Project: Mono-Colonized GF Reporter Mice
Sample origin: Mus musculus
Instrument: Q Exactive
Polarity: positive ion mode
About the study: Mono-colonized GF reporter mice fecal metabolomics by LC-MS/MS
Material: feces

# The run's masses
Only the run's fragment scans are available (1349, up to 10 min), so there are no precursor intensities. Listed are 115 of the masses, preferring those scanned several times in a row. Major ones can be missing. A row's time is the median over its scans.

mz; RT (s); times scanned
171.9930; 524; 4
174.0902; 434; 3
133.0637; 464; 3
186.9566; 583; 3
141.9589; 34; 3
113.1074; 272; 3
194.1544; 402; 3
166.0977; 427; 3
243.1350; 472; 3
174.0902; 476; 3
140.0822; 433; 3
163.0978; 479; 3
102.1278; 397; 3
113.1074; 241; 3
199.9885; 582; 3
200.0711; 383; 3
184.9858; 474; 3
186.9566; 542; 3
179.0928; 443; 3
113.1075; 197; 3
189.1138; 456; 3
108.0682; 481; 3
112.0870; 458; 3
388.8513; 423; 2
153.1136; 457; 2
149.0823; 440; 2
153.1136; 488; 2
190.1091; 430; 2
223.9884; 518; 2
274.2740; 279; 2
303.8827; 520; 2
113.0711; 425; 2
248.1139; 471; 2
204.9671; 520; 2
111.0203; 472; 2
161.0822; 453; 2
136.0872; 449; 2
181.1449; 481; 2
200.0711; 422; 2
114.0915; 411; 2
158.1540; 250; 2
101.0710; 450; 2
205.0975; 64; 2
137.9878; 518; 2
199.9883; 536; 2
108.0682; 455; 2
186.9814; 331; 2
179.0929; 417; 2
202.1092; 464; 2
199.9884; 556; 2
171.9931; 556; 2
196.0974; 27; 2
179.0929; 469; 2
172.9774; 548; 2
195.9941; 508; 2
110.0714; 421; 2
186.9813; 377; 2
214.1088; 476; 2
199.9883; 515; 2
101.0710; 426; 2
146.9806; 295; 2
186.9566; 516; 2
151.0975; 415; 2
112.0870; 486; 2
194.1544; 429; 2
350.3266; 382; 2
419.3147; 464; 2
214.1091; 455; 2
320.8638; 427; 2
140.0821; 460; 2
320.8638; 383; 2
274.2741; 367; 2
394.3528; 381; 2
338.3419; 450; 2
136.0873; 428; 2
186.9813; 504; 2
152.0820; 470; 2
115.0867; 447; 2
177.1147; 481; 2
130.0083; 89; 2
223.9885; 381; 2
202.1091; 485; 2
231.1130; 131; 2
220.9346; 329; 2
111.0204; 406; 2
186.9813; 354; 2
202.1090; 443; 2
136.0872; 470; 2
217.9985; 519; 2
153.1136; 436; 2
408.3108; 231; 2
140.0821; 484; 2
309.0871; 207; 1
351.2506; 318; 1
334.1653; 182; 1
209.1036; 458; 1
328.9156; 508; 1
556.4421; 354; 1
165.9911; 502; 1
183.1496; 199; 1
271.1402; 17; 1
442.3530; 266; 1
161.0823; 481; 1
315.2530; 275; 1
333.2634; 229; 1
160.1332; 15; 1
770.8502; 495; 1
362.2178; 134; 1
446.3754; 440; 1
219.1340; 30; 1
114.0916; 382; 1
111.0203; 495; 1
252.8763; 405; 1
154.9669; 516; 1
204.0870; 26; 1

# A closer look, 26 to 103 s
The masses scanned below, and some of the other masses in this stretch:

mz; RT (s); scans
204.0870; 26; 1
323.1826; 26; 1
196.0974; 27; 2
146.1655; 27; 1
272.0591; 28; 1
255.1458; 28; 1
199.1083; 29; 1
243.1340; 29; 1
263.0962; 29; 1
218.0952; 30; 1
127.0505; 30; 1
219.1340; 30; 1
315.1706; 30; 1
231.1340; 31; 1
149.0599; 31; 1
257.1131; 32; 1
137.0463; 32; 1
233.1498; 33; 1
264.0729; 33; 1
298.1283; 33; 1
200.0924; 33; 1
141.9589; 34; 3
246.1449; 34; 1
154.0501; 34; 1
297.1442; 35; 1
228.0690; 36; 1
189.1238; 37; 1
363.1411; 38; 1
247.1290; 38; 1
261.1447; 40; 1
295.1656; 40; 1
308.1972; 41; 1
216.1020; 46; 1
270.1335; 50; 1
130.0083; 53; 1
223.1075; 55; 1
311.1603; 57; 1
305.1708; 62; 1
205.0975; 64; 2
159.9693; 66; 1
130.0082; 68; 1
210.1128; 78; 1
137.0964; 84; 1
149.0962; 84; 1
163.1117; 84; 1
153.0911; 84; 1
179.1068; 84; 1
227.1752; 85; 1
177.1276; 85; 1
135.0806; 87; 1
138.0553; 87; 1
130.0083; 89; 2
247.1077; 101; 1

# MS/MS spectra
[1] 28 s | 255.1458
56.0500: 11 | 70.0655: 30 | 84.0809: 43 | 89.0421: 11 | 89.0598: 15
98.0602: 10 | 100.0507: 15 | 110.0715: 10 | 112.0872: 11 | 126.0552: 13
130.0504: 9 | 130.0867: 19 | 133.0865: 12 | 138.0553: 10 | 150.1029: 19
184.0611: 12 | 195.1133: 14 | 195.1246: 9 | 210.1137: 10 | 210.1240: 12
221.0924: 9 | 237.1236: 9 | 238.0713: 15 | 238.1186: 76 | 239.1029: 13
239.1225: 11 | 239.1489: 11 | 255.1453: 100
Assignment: Ion formula probably C11H19N4O3+. Estimated probability 0.53.

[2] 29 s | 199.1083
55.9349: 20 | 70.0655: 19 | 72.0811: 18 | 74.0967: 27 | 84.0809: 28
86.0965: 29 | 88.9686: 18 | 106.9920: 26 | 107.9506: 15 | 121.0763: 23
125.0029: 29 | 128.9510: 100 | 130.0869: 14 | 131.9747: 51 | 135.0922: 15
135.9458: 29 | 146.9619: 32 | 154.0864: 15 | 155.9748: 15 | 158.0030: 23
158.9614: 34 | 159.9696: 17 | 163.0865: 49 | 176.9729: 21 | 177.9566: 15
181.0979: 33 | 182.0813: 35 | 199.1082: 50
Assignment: Neutral losses: NH3 to 182.0813, H2O to 181.0979, 2 H2O to 163.0865, C5H7NO3 to 70.0655. Ion formula probably C9H15N2O3+. Some main peaks are unassigned, so the spectrum may be mixed.

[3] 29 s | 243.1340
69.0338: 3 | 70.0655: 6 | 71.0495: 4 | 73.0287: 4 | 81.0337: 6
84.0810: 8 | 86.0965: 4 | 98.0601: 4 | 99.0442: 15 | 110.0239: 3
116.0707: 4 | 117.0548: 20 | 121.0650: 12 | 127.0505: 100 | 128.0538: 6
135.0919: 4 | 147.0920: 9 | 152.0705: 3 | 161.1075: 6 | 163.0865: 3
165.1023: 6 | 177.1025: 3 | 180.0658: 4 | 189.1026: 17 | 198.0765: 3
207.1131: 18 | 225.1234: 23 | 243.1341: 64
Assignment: Neutral losses: H2O to 225.1234, 2 H2O to 207.1131, 3 H2O to 189.1026. C11H19N2O4+; most likely C11H18N2O4 as [M+H]+. No structure assigned. Estimated probability 0.73.
Structure candidates for C11H18N2O4 [M+H]+, most likely first: CC1=CN(C2CC(O)C(CO)O2)C(=O)NC1C 0.11; not listed 0.89

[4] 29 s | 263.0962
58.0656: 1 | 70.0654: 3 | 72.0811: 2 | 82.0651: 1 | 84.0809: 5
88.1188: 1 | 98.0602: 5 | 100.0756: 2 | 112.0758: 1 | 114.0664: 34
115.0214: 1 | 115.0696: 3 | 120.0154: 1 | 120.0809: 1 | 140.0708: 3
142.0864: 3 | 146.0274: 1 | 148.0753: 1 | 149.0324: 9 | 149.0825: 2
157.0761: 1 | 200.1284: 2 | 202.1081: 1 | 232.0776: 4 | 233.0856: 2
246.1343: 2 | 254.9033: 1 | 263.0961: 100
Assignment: Fragments with one fitting formula: 98.0602 C5H8NO+, 84.0809 C5H10N+, 72.0811 C4H10N+, 70.0654 C4H8N+. Candidate ion formulas, none certain: C12H15N4OS+, score 0.28. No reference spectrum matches.

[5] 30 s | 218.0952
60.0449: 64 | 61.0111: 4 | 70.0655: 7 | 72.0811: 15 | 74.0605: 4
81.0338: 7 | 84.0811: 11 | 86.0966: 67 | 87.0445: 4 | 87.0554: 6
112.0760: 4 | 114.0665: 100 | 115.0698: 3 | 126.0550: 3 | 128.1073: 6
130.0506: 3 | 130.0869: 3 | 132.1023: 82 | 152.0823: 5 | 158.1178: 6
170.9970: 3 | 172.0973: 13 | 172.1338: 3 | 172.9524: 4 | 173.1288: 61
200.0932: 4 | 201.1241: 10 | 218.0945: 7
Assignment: Fragments with one fitting formula: 132.1023 C6H14NO2+, 114.0665 C4H8N3O+, 86.0966 C5H12N+, 72.0811 C4H10N+, 60.0449 C2H6NO+. Formula: undetermined. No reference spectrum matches.

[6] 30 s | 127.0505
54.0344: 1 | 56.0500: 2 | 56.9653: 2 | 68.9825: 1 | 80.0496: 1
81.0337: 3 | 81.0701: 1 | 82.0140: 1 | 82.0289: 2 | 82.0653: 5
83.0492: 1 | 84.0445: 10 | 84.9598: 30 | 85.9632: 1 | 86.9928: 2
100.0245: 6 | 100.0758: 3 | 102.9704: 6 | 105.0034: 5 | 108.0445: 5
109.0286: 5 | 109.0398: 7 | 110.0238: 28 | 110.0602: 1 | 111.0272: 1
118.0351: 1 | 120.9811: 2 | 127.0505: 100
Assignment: Neutral losses: NH3 to 110.0238, H2O to 109.0398, HNCO to 84.0445. Likely Thymine, Cc1cnc(O)nc1O (C5H6N2O2, [M+H]+).

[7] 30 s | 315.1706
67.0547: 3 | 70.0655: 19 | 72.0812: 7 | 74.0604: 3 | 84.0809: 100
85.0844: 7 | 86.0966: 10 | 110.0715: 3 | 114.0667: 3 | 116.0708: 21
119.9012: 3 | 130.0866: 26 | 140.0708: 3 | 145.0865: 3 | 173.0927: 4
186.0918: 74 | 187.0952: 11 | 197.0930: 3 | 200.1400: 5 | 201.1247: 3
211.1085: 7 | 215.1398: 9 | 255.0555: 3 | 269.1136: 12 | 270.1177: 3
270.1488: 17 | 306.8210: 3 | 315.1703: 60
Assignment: Neutral losses: CH3NO to 270.1488. Fragments with one fitting formula: 130.0866 C6H12NO2+, 116.0708 C5H10NO2+, 86.0966 C5H12N+, 84.0809 C5H10N+, 70.0655 C4H8N+. Candidate ion formulas, none certain: C18H23N2O3+, score 0.64. The first would be C18H22N2O3 as [M+H]+. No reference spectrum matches.

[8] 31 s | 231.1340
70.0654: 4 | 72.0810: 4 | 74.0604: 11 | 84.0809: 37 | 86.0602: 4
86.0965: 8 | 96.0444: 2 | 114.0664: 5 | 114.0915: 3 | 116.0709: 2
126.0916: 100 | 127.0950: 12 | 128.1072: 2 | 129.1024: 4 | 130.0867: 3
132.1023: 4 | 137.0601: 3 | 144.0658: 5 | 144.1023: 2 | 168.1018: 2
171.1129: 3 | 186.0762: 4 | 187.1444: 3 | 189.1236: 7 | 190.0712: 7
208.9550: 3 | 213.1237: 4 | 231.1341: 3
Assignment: Likely N,N'-Diacetyl-lysine, CC(=O)NCCCCC(NC(C)=O)C(=O)O (C10H18N2O4, [M+H]+). Estimated probability 0.71. Likely class: Carboxylic acids and derivatives.
Structure candidates for C10H18N2O4 [M+H]+, most likely first: N,N'-Diacetyl-lysine, CC(=O)NCCCCC(NC(C)=O)C(=O)O 0.71; not listed 0.29

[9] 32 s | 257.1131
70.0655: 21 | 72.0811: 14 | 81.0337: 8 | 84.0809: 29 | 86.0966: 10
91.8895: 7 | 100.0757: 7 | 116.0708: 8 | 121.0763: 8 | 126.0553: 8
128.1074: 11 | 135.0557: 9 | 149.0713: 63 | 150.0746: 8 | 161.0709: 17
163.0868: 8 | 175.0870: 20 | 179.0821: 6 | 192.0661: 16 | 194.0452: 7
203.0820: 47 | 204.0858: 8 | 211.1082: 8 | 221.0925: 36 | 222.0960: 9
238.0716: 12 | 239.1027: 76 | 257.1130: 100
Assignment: C11H17N2O5+; most likely C11H16N2O5 as [M+H]+. No structure assigned. Estimated probability 0.87.

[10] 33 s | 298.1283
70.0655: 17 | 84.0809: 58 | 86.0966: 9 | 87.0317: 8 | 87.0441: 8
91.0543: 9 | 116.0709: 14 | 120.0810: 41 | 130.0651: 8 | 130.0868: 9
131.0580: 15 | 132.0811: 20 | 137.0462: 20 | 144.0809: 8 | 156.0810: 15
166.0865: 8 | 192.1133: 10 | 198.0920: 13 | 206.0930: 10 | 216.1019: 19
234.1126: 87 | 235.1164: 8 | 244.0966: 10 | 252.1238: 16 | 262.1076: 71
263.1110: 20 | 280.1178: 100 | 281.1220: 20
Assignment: C14H20NO6+; most likely C14H19NO6 as [M+H]+. No structure assigned. Estimated probability 0.92. Likely class: Carboxylic acids and derivatives.
Structure candidates for C14H19NO6 [M+H]+, most likely first: O=C(O)C(Cc1ccccc1)NCC1(O)OCC(O)C1O 0.24; O=C(O)C(Cc1ccccc1)NCC(=O)C(O)C(O)CO 0.19; not listed 0.57

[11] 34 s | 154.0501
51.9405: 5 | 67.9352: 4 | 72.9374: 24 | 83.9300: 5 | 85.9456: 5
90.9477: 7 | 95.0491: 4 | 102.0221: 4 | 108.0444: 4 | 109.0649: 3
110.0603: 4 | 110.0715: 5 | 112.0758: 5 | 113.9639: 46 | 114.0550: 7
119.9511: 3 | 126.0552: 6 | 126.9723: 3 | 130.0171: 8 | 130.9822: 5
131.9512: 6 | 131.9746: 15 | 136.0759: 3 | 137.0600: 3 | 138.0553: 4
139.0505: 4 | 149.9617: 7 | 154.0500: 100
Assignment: Neutral losses: CO to 126.0552. Fragments: 126.0552 C6H8NO2+, 110.0603 C6H8NO+. C7H8NO3+; most likely C7H7NO3 as [M+H]+. No structure assigned.

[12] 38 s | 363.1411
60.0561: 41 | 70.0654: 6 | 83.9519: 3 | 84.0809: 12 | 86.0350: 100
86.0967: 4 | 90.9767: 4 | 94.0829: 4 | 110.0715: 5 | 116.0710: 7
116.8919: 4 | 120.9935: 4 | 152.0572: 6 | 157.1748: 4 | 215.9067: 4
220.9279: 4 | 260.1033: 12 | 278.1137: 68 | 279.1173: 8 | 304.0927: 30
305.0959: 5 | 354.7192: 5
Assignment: Fragments with one fitting formula: 116.0710 C5H10NO2+, 84.0809 C5H10N+, 70.0654 C4H8N+. Formula: undetermined. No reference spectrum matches.

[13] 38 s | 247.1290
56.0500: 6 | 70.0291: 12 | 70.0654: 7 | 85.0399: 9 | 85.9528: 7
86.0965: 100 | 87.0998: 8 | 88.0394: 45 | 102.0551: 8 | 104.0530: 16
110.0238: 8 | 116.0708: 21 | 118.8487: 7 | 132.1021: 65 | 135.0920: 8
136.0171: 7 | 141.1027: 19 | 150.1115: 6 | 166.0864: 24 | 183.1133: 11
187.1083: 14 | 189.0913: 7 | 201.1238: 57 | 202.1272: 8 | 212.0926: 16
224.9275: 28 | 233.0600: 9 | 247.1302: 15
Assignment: [M+H]+ of C10H18N2O5. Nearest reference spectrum aspartylleucine, CC(C)CC(NC(=O)C(N)CC(=O)O)C(=O)O; the fit is partial, so an isomer is as likely. (Carboxylic acids and derivatives)

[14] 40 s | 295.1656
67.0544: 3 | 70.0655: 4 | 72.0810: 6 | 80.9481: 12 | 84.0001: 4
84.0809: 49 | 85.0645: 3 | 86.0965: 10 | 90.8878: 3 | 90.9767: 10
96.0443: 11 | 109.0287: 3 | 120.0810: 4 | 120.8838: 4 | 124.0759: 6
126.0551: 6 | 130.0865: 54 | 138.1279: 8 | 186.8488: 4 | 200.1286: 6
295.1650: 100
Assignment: Assigned product ions: 130.0865 C6H12NO2+, 96.0443 C5H6NO+, 84.0809 C5H10N+. The ion is C15H23N2O4+. Estimated probability 0.92. Likely class: Carboxylic acids and derivatives.

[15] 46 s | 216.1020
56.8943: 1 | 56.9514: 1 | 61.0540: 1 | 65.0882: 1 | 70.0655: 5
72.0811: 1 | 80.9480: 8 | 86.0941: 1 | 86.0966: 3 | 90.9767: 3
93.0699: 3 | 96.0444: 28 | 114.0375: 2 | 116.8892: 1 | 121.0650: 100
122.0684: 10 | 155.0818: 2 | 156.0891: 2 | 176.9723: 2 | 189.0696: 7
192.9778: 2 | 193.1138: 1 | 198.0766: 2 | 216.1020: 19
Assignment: The ion is C13H14NO2+. Estimated probability 0.99.

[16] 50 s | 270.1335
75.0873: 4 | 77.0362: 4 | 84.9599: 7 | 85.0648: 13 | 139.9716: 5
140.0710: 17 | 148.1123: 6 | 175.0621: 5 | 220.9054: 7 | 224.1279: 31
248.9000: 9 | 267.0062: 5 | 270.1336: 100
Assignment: Neutral losses: CH2O2 to 224.1279. Ion formula probably C13H20NO5+. Estimated probability 0.63.

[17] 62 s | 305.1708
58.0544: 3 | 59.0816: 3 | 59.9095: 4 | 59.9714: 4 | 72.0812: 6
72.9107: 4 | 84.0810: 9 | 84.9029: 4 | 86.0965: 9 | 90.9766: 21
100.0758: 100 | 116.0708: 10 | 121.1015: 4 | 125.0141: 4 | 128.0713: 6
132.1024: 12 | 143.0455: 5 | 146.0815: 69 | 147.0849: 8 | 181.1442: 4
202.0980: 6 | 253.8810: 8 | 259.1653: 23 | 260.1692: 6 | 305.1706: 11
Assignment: C13H25N2O6+; most likely C13H24N2O6 as [M+H]+. No structure assigned. Estimated probability 0.95. Likely class: Carboxylic acids and derivatives.
Structure candidates for C13H24N2O6 [M+H]+, most likely first: CCC(C)C(NC(=O)C(NC(C)C(=O)O)C(C)O)C(=O)O (in silico) 0.05; CCC(C)C(NC(=O)C(C)NC(C(=O)O)C(C)O)C(=O)O (in silico) 0.05; not listed 0.90

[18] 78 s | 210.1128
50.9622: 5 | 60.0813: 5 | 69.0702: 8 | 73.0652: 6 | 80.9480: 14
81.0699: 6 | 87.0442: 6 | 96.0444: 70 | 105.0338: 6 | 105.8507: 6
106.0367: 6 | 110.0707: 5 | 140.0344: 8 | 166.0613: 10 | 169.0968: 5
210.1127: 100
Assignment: C11H16NO3+; most likely C11H15NO3 as [M+H]+. No structure assigned. Estimated probability 0.84.

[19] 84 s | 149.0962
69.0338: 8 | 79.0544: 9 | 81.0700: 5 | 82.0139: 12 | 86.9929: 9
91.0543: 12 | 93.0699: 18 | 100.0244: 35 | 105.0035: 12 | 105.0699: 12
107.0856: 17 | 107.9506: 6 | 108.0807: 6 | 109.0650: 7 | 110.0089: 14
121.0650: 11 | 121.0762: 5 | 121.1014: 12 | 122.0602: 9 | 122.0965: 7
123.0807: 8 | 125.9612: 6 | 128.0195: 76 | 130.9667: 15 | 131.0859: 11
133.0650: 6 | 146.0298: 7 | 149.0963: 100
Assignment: Neutral losses: H2O to 131.0859, CO to 121.1014, C2H4 to 121.0650, C2H2O to 107.0856. Fragments: 107.0856 C8H11+, 105.0699 C8H9+, 93.0699 C7H9+. The ion is C10H13O+.

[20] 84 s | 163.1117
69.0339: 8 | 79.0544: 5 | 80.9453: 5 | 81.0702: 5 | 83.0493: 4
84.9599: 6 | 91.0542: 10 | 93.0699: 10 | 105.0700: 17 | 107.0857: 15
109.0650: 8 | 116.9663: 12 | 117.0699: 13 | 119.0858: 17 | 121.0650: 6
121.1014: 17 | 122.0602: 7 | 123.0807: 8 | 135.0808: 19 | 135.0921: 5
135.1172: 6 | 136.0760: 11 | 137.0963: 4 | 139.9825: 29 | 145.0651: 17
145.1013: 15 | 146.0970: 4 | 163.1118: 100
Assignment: Neutral losses: H2O to 145.1013, C2H4 to 135.0808, C2H2O to 121.1014, C2H6O to 117.0699. Fragments with one fitting formula: 135.0808 C9H11O+, 121.1014 C9H13+, 119.0858 C9H11+, 107.0857 C8H11+, 105.0700 C8H9+. Formula: undetermined. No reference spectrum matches.

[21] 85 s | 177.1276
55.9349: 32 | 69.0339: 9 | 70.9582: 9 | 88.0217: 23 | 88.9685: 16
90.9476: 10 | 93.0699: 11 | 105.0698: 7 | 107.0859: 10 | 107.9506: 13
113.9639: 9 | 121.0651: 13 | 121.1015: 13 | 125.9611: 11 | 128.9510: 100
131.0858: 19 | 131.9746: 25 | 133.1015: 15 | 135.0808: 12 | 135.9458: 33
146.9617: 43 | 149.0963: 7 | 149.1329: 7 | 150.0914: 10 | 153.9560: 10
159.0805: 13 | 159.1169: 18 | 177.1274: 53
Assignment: Neutral losses: H2O to 159.1169, C3H6 to 135.0808, C2H6O to 131.0858, C4H8 to 121.0651. Fragment formulas: 159.1169 C12H15+, 135.0808 C9H11O+, 133.1015 C10H13+, 131.0858 C10H11+, 121.1015 C9H13+, 121.0651 C8H9O+. Ion formula probably C12H17O+. Some main peaks are unassigned, so the spectrum may be mixed.

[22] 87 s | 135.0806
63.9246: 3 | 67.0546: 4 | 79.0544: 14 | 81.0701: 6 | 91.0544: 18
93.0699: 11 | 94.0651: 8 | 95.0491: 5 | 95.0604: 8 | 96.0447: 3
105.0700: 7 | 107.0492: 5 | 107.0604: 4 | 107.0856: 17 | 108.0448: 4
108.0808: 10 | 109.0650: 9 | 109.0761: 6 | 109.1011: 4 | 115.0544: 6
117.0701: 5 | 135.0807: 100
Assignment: Assigned product ions: 107.0856 C8H11+, 91.0544 C7H7+. The ion is C9H11O+. Estimated probability 1.00.

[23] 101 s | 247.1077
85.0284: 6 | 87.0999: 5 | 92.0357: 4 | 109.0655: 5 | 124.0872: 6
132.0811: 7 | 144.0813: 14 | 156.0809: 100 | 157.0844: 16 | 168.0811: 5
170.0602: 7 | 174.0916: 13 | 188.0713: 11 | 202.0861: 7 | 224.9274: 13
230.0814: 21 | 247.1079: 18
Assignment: C13H15N2O3+; most likely C13H14N2O3 as [M+H]+. No structure assigned. Estimated probability 0.89.
Structure candidates for C13H14N2O3 [M+H]+, most likely first: O=C(O)C1Cc2c([nH]c3ccccc23)C(CO)N1 0.28; N-Acetyltryptophan, CC(=O)NC(Cc1c[nH]c2ccccc12)C(=O)O 0.04; not listed 0.68

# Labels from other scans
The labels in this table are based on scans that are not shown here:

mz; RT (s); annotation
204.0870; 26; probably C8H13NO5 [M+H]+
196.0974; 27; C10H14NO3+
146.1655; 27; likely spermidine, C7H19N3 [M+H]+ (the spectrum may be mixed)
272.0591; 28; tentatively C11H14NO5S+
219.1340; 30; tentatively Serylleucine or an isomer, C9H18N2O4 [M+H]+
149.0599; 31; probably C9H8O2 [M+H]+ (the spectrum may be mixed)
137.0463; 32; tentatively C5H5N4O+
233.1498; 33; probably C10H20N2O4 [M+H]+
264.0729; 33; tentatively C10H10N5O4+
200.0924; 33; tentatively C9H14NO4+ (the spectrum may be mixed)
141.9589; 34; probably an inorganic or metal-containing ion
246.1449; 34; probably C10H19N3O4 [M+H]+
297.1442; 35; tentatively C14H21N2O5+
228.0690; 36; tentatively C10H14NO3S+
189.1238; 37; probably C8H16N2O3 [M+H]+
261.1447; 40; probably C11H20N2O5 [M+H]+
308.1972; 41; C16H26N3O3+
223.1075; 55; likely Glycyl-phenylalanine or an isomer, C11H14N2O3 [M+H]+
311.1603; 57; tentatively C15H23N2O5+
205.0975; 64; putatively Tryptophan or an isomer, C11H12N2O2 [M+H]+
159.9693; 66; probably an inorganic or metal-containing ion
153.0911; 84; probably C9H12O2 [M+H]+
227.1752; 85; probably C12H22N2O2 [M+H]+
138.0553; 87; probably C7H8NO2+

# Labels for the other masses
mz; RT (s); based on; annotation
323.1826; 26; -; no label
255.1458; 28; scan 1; tentatively C11H19N4O3+
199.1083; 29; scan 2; tentatively C9H15N2O3+ (the spectrum may be mixed)
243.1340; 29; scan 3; probably C11H18N2O4 [M+H]+
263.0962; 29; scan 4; no label
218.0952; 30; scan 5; no label
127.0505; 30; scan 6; likely Thymine, C5H6N2O2 [M+H]+
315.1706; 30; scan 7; no label
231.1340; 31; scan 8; likely N,N'-Diacetyl-lysine, C10H18N2O4 [M+H]+
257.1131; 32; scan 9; probably C11H16N2O5 [M+H]+
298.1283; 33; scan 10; probably C14H19NO6 [M+H]+
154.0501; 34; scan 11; probably C7H7NO3 [M+H]+
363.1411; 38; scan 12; no label
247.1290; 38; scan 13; tentatively aspartylleucine or an isomer, C10H18N2O5 [M+H]+
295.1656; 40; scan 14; C15H23N2O4+
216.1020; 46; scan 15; C13H14NO2+
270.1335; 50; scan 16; tentatively C13H20NO5+
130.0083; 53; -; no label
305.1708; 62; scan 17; probably C13H24N2O6 [M+H]+
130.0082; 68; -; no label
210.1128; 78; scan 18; probably C11H15NO3 [M+H]+
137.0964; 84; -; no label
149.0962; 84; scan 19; probably C10H13O+
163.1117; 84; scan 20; no label
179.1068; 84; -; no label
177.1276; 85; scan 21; tentatively C12H17O+ (the spectrum may be mixed)
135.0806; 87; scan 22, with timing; probably [M+H-H2O]+ of the molecule that gives 153.0911 (C9H12O2)
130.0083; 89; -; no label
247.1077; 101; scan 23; probably C13H14N2O3 [M+H]+

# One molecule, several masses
- At 84 s, 2 masses probably come from one molecule, C9H12O2: 153.0911 [M+H]+ and 135.0806 [M+H-H2O]+.